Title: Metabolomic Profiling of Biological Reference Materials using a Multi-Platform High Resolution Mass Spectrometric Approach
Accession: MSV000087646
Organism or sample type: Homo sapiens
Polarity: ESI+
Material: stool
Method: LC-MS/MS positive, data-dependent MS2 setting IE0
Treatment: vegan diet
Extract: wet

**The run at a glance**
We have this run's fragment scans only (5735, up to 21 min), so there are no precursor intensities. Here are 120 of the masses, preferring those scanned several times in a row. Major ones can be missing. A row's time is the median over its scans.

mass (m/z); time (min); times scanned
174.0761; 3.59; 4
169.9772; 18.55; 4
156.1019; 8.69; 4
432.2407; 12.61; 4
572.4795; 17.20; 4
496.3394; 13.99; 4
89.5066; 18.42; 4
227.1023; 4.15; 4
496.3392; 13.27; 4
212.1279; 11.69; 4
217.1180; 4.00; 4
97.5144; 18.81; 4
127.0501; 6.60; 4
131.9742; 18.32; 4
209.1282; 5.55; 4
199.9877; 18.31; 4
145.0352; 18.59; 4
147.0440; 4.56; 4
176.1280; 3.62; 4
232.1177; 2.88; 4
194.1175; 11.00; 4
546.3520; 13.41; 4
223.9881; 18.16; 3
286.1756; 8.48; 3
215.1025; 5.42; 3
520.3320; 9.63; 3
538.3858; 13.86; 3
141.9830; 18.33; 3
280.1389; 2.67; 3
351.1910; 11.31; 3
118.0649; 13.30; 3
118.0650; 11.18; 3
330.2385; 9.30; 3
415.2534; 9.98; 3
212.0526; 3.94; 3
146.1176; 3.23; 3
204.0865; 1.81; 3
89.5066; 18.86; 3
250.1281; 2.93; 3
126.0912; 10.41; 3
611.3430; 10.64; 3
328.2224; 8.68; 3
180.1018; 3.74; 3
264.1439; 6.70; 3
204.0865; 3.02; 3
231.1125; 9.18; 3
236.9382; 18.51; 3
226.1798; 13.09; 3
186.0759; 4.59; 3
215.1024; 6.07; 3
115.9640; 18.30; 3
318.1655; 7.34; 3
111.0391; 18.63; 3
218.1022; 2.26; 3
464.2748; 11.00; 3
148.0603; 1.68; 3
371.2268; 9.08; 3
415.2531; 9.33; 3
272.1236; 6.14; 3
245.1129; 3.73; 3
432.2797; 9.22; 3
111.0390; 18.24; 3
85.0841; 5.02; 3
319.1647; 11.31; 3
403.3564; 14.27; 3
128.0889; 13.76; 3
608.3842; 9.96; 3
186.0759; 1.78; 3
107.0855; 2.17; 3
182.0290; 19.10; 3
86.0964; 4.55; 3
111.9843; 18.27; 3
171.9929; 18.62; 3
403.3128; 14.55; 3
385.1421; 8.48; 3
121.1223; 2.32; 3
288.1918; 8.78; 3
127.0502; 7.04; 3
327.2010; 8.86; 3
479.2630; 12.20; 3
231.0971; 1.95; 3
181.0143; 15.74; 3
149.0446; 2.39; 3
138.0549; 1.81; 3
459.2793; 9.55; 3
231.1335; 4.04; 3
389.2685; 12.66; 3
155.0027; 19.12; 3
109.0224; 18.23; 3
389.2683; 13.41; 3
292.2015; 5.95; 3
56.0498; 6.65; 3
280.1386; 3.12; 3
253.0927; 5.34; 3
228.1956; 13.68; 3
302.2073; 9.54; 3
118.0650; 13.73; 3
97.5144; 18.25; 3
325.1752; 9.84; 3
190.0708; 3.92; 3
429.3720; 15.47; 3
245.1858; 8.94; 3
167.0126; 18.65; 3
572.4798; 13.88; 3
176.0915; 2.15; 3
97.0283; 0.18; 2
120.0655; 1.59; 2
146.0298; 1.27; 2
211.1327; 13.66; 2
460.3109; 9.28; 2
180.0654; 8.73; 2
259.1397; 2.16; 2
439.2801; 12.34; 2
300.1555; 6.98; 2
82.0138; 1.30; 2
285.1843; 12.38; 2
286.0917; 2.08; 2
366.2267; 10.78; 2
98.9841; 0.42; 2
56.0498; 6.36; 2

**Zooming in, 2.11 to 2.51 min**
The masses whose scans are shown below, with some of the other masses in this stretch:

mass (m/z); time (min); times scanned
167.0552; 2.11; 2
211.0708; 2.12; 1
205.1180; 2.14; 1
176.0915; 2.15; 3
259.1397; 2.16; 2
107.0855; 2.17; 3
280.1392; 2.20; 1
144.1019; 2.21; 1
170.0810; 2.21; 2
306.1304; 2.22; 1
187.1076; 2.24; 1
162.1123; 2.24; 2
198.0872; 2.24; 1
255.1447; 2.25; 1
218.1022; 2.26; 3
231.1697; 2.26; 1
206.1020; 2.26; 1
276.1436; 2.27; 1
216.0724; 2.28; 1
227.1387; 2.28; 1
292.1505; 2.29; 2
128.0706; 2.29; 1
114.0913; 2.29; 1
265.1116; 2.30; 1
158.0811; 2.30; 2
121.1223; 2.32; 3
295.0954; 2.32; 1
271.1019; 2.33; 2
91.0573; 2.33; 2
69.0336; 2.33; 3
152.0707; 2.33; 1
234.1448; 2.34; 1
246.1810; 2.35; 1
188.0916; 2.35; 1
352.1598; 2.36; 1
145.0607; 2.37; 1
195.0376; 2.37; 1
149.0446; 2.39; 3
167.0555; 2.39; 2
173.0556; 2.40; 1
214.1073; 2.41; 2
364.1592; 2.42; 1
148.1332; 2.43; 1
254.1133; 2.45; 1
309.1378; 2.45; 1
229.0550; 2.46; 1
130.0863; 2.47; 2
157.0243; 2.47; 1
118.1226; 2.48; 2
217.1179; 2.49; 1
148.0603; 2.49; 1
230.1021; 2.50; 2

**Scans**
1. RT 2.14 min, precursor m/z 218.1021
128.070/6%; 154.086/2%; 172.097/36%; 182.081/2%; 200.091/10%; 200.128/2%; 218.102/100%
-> Ion C9H16NO5+, likely [M+H]+ of C9H15NO5; structure open. Likely class: Carboxylic acids and derivatives.
Peak formulas, by exact mass: 218.102 = C9H16NO5+ precursor; 200.091 = C9H14NO4+ (H2O lost); 182.081 = C9H12NO3+ (2 H2O lost); 172.097 = C8H14NO3+ (CH2O2 lost); 154.086 = C8H12NO2+ (CH2O2 + H2O lost); 128.070 = C6H10NO2+ (C3H6O3 lost)
Possible structures (probability): 0.07 CC(C(=O)O)N1CC(O)C(O)C(O)C1CO as [M+H-H2O]+; 0.06 O=C(O)C1CCC(O)C2C(O)C(O)CN12 as [M+H]+; 0.87 none of these

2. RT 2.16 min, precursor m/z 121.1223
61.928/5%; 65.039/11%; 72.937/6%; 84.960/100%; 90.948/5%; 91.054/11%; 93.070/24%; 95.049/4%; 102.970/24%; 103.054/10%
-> Ion formula C6H17O2+; adduct and structure open. This ion alone may not settle the call. Much of the strong signal is not assigned to this ion.

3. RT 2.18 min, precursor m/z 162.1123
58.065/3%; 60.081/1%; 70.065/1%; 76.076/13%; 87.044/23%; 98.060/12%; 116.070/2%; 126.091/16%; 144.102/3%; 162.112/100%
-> Ion formula C7H16NO3+; adduct and structure open.
Peak formulas, by exact mass: 162.112 = C7H16NO3+ precursor; 144.102 = C7H14NO2+ (H2O lost); 126.091 = C7H12NO+ (2 H2O lost); 116.070 = C5H10NO2+ (C2H6O lost); 98.060 = C5H8NO+; 87.044 = C4H7O2+ (C3H9NO lost); 76.076 = C3H10NO+ (C4H6O2 lost); 70.065 = C4H8N+ (C3H8O3 lost); 60.081 = C3H10N+; 58.065 = C3H8N+

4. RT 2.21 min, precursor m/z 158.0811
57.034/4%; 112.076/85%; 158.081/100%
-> Ion formula C7H12NO3+; adduct and structure open.
Peak formulas, by exact mass: 158.081 = C7H12NO3+ precursor; 112.076 = C6H10NO+ (CH2O2 lost); 57.034 = C3H5O+

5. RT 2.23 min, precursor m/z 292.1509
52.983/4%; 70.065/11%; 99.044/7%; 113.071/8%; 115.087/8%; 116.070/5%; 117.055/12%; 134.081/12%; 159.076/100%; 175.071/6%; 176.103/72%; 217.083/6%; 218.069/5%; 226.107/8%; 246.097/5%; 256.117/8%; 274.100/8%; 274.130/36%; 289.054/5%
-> Fragments with one fitting formula: 159.076 C6H11N2O3+, 134.081 C5H12NO3+, 117.055 C5H9O3+, 115.087 C5H11N2O+, 113.071 C5H9N2O+, 99.044 C5H7O2+, 70.065 C4H8N+.

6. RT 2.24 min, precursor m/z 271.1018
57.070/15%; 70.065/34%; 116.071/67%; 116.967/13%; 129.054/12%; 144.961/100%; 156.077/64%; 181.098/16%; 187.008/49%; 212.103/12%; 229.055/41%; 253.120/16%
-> Precursor loses C3H6 to 229.055. Fragments with one fitting formula: 156.077 C6H10N3O2+, 116.071 C5H10NO2+, 70.065 C4H8N+, 57.070 C4H9+.

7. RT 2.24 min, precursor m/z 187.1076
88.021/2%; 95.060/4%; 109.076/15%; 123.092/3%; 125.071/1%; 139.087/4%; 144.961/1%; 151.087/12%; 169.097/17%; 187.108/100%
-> Ion C8H15N2O3+, likely [M+H]+ of C8H14N2O3; structure open. Likely class: Azoles.
Peak formulas, by exact mass: 187.108 = C8H15N2O3+ precursor; 169.097 = C8H13N2O2+ (H2O lost); 151.087 = C8H11N2O+ (2 H2O lost); 139.087 = C7H11N2O+ (CH4O2 lost); 125.071 = C6H9N2O+ (C2H6O2 lost); 123.092 = C7H11N2+ (CH2O2 + H2O lost); 109.076 = C6H9N2+ (C2H6O3 lost); 95.060 = C5H7N2+ (C3H8O3 lost)

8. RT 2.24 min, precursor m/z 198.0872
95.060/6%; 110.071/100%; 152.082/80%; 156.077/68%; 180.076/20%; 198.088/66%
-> C8H11N3O3, seen as [M+H]+. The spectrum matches N-Acetylhistidine, C(c1cnc[nH]1)C(NC(C)=O)C(=O)O (MSI level 2). Compound class: Carboxylic acids and derivatives.
Peak formulas, by exact mass: 198.088 = C8H12N3O3+ precursor; 180.076 = C8H10N3O2+ (H2O lost); 156.077 = C6H10N3O2+ (C2H2O lost); 152.082 = C7H10N3O+ (CH2O2 lost); 110.071 = C5H8N3+ histidine immonium; 95.060 = C5H7N2+

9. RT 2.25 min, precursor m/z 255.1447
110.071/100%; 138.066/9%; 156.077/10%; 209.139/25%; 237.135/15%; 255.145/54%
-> Formula C11H18N4O3, ion [M+H]+. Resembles histidyl-dl-valine (CC(C)C(NC(=O)C(N)Cc1cnc[nH]1)C(=O)O) but not peak for peak; possibly an isomer. Belongs to Organic acids and derivatives / Carboxylic acids and derivatives.
Peak formulas, by exact mass: 255.145 = C11H19N4O3+ precursor; 237.135 = C11H17N4O2+ (H2O lost); 209.139 = C10H17N4O+ (CH2O2 lost); 156.077 = C6H10N3O2+ (C5H9NO lost); 138.066 = C6H8N3O+; 110.071 = C5H8N3+

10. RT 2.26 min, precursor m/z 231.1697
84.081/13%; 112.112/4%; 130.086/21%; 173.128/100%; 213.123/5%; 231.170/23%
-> Ion C11H23N2O3+, likely [M+H]+ of C11H22N2O3; structure open. Likely class: Carboxylic acids and derivatives.
Peak formulas, by exact mass: 231.170 = C11H23N2O3+ precursor; 173.128 = C8H17N2O2+ (C3H6O lost); 130.086 = C6H12NO2+; 112.112 = C7H14N+; 84.081 = C5H10N+
Possible structures for C11H22N2O3 [M+H]+ (probability): 0.21 CC(=O)CC(C)NCCCCC(N)C(=O)O; 0.20 CC(=O)CC(C)NC(CCCCN)C(=O)O; 0.59 none of these

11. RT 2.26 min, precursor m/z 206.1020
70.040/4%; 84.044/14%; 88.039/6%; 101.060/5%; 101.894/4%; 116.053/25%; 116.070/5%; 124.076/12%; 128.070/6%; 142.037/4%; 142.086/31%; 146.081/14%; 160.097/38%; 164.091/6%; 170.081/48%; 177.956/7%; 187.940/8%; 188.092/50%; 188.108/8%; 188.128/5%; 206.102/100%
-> Ion C8H16NO5+, likely [M+H]+ of C8H15NO5; structure open. Likely class: Carboxylic acids and derivatives.
Peak formulas, by exact mass: 206.102 = C8H16NO5+ precursor; 188.092 = C8H14NO4+ (H2O lost); 170.081 = C8H12NO3+ (2 H2O lost); 164.091 = C6H14NO4+ (C2H2O lost); 160.097 = C7H14NO3+ (CH2O2 lost); 146.081 = C6H12NO3+ (C2H4O2 lost); 142.086 = C7H12NO2+ (CH2O2 + H2O lost); 128.070 = C6H10NO2+ (C2H6O3 lost); 124.076 = C7H10NO+; 116.070 = C5H10NO2+ (C3H6O3 lost); 101.060 = C5H9O2+; 88.039 = C3H6NO2+; 84.044 = C4H6NO+

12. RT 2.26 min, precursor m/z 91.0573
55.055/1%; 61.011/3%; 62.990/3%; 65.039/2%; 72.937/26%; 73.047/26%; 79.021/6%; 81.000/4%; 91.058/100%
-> Precursor loses H2O to 73.047.

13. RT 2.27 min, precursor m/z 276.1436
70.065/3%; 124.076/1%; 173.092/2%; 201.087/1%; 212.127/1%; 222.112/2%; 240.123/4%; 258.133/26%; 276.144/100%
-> Ion C12H22NO6+, likely [M+H]+ of C12H21NO6; structure open.
Peak formulas, by exact mass: 276.144 = C12H22NO6+ precursor; 258.133 = C12H20NO5+ (H2O lost); 240.123 = C12H18NO4+ (2 H2O lost); 222.112 = C12H16NO3+ (3 H2O lost); 124.076 = C7H10NO+; 70.065 = C4H8N+

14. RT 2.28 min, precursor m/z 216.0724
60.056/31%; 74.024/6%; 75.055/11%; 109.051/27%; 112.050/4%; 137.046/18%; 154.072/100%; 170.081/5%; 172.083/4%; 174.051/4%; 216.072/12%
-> Tentative composition C6H10N5O4+.
Peak formulas, by exact mass: 216.072 = C6H10N5O4+ precursor; 174.051 = C5H8N3O4+ (CH2N2 lost); 172.083 = C5H10N5O2+ (CO2 lost); 154.072 = C5H8N5O+ (CH2O3 lost); 137.046 = C5H5N4O+ (CH5NO3 lost); 112.050 = C4H6N3O+; 109.051 = C4H5N4+; 75.055 = C2H7N2O+; 74.024 = C2H4NO2+

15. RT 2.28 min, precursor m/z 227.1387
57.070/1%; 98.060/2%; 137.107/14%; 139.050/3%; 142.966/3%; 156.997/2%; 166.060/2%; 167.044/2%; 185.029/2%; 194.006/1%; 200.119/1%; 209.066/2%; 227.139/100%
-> Tentative composition C11H19N2O3+.
Peak formulas, by exact mass: 227.139 = C11H19N2O3+ precursor; 139.050 = C6H7N2O2+ (C5H12O lost); 137.107 = C8H13N2+ (C3H6O3 lost); 98.060 = C5H8NO+; 57.070 = C4H9+

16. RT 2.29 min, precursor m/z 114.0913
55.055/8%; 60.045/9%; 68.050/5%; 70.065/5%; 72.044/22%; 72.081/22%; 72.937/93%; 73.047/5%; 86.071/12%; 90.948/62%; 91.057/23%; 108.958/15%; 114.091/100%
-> Ion formula C6H12NO+; adduct and structure open.

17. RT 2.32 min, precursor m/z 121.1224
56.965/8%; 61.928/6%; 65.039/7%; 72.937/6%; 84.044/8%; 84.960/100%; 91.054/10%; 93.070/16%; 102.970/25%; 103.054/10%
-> Ion formula C6H17O2+; adduct and structure open. This ion alone may not settle the call. Much of the strong signal is not assigned to this ion.

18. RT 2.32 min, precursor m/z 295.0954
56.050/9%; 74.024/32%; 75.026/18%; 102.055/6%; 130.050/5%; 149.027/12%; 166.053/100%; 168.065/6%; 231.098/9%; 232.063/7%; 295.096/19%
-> [M+H]+ of C10H18N2O6S; best candidate, uncertain: gamma-Glutamyl-methionine sulfoxide, C[S+]([O-])CCC(NC(=O)CCC(N)C(=O)O)C(=O)O. Likely class: Carboxylic acids and derivatives.
Peak formulas, by exact mass: 295.096 = C10H19N2O6S+ precursor; 232.063 = C9H14NO4S+ (CH5NO2 lost); 231.098 = C9H15N2O5+ (CH4OS lost); 168.065 = C8H10NO3+; 166.053 = C5H12NO3S+; 149.027 = C5H9O3S+; 130.050 = C5H8NO3+; 102.055 = C4H8NO2+; 75.026 = C3H7S+; 74.024 = C2H4NO2+; 56.050 = C3H6N+
Possible structures for C10H18N2O6S [M+H]+ (probability): 0.54 gamma-Glutamyl-methionine sulfoxide, C[S+]([O-])CCC(NC(=O)CCC(N)C(=O)O)C(=O)O; 0.04 C[S+]([O-])CCC(NC(=O)C(N)CCC(=O)O)C(=O)O; 0.42 none of these

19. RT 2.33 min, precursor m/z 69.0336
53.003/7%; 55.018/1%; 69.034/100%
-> Tentative composition C4H5O+. Possibly formed in the source.
Peak formulas, by exact mass: 69.034 = C4H5O+ precursor; 55.018 = C3H3O+ (CH2 lost); 53.003 = C3HO+ (CH4 lost)

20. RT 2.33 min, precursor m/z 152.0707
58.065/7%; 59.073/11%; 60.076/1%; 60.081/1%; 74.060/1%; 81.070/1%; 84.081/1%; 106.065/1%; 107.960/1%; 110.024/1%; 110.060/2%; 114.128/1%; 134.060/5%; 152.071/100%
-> Ion formula C8H10NO2+; adduct and structure open.

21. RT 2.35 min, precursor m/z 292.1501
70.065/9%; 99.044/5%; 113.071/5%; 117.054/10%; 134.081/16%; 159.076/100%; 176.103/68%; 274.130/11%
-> Ranked ion formulas (unconfirmed): C11H22N3O6+ 0.78. The first would be C11H21N3O6 as [M+H]+. Under C11H22N3O6+: fragments: 176.103 C6H14N3O3+, 159.076 C6H11N2O3+, 134.081 C5H12NO3+, 117.054 C5H9O3+, 113.071 C5H9N2O+, 99.044 C5H7O2+, 70.065 C4H8N+. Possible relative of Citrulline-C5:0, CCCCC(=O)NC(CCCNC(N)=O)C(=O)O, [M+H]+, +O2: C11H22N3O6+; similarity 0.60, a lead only.

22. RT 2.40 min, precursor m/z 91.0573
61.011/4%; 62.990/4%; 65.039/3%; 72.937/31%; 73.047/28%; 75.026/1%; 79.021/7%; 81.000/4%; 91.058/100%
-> Precursor loses H2O to 73.047.

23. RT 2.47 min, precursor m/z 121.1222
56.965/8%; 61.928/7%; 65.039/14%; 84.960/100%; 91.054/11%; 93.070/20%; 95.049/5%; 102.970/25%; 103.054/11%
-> Ion formula C6H17O2+; adduct and structure open. This ion alone may not settle the call. Much of the strong signal is not assigned to this ion.

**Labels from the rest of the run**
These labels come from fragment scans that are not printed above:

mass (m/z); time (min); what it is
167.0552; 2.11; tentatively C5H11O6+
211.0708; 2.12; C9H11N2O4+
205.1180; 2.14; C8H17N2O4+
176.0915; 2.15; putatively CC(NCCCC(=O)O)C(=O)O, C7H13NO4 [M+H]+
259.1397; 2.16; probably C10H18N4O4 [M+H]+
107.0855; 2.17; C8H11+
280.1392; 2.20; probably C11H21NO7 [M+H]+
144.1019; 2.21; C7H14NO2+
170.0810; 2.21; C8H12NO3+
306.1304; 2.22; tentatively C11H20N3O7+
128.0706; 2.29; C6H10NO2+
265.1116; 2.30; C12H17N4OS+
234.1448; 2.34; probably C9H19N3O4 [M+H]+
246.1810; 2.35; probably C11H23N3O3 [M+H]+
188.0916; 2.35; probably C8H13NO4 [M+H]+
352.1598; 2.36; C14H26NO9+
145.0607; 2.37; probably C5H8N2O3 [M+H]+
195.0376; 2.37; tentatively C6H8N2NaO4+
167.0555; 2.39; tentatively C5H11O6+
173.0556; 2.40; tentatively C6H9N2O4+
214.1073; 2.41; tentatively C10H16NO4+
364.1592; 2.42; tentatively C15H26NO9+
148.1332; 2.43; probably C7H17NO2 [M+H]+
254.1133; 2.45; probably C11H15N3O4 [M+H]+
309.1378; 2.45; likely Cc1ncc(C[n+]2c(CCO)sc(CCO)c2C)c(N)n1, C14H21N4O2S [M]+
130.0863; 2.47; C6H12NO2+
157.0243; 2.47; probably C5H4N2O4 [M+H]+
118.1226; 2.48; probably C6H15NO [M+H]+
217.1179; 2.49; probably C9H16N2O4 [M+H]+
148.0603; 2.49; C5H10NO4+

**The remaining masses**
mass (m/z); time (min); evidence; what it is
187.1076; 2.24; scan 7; probably C8H14N2O3 [M+H]+
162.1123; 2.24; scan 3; C7H16NO3+
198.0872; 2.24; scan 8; putatively N-Acetylhistidine, C8H11N3O3 [M+H]+
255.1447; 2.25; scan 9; tentatively histidyl-dl-valine or an isomer, C11H18N4O3 [M+H]+
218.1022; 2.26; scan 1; probably C9H15NO5 [M+H]+
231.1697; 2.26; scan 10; probably C11H22N2O3 [M+H]+
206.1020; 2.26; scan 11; probably C8H15NO5 [M+H]+
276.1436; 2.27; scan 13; probably C12H21NO6 [M+H]+
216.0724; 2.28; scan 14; tentatively C6H10N5O4+
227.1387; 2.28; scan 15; tentatively C11H19N2O3+
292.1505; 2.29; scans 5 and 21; unknown
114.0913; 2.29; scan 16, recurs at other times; probably C6H12NO+ (perhaps background, or a peak's tail)
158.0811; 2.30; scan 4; C7H12NO3+
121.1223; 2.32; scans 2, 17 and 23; probably C6H17O2+ (the spectrum may be mixed)
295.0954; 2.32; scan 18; tentatively gamma-Glutamyl-methionine sulfoxide, C10H18N2O6S [M+H]+
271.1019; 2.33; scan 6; unknown
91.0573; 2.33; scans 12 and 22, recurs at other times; unknown (perhaps background, or a peak's tail)
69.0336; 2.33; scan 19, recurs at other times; tentatively C4H5O+ (perhaps background, or a peak's tail)
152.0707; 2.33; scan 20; probably C8H10NO2+
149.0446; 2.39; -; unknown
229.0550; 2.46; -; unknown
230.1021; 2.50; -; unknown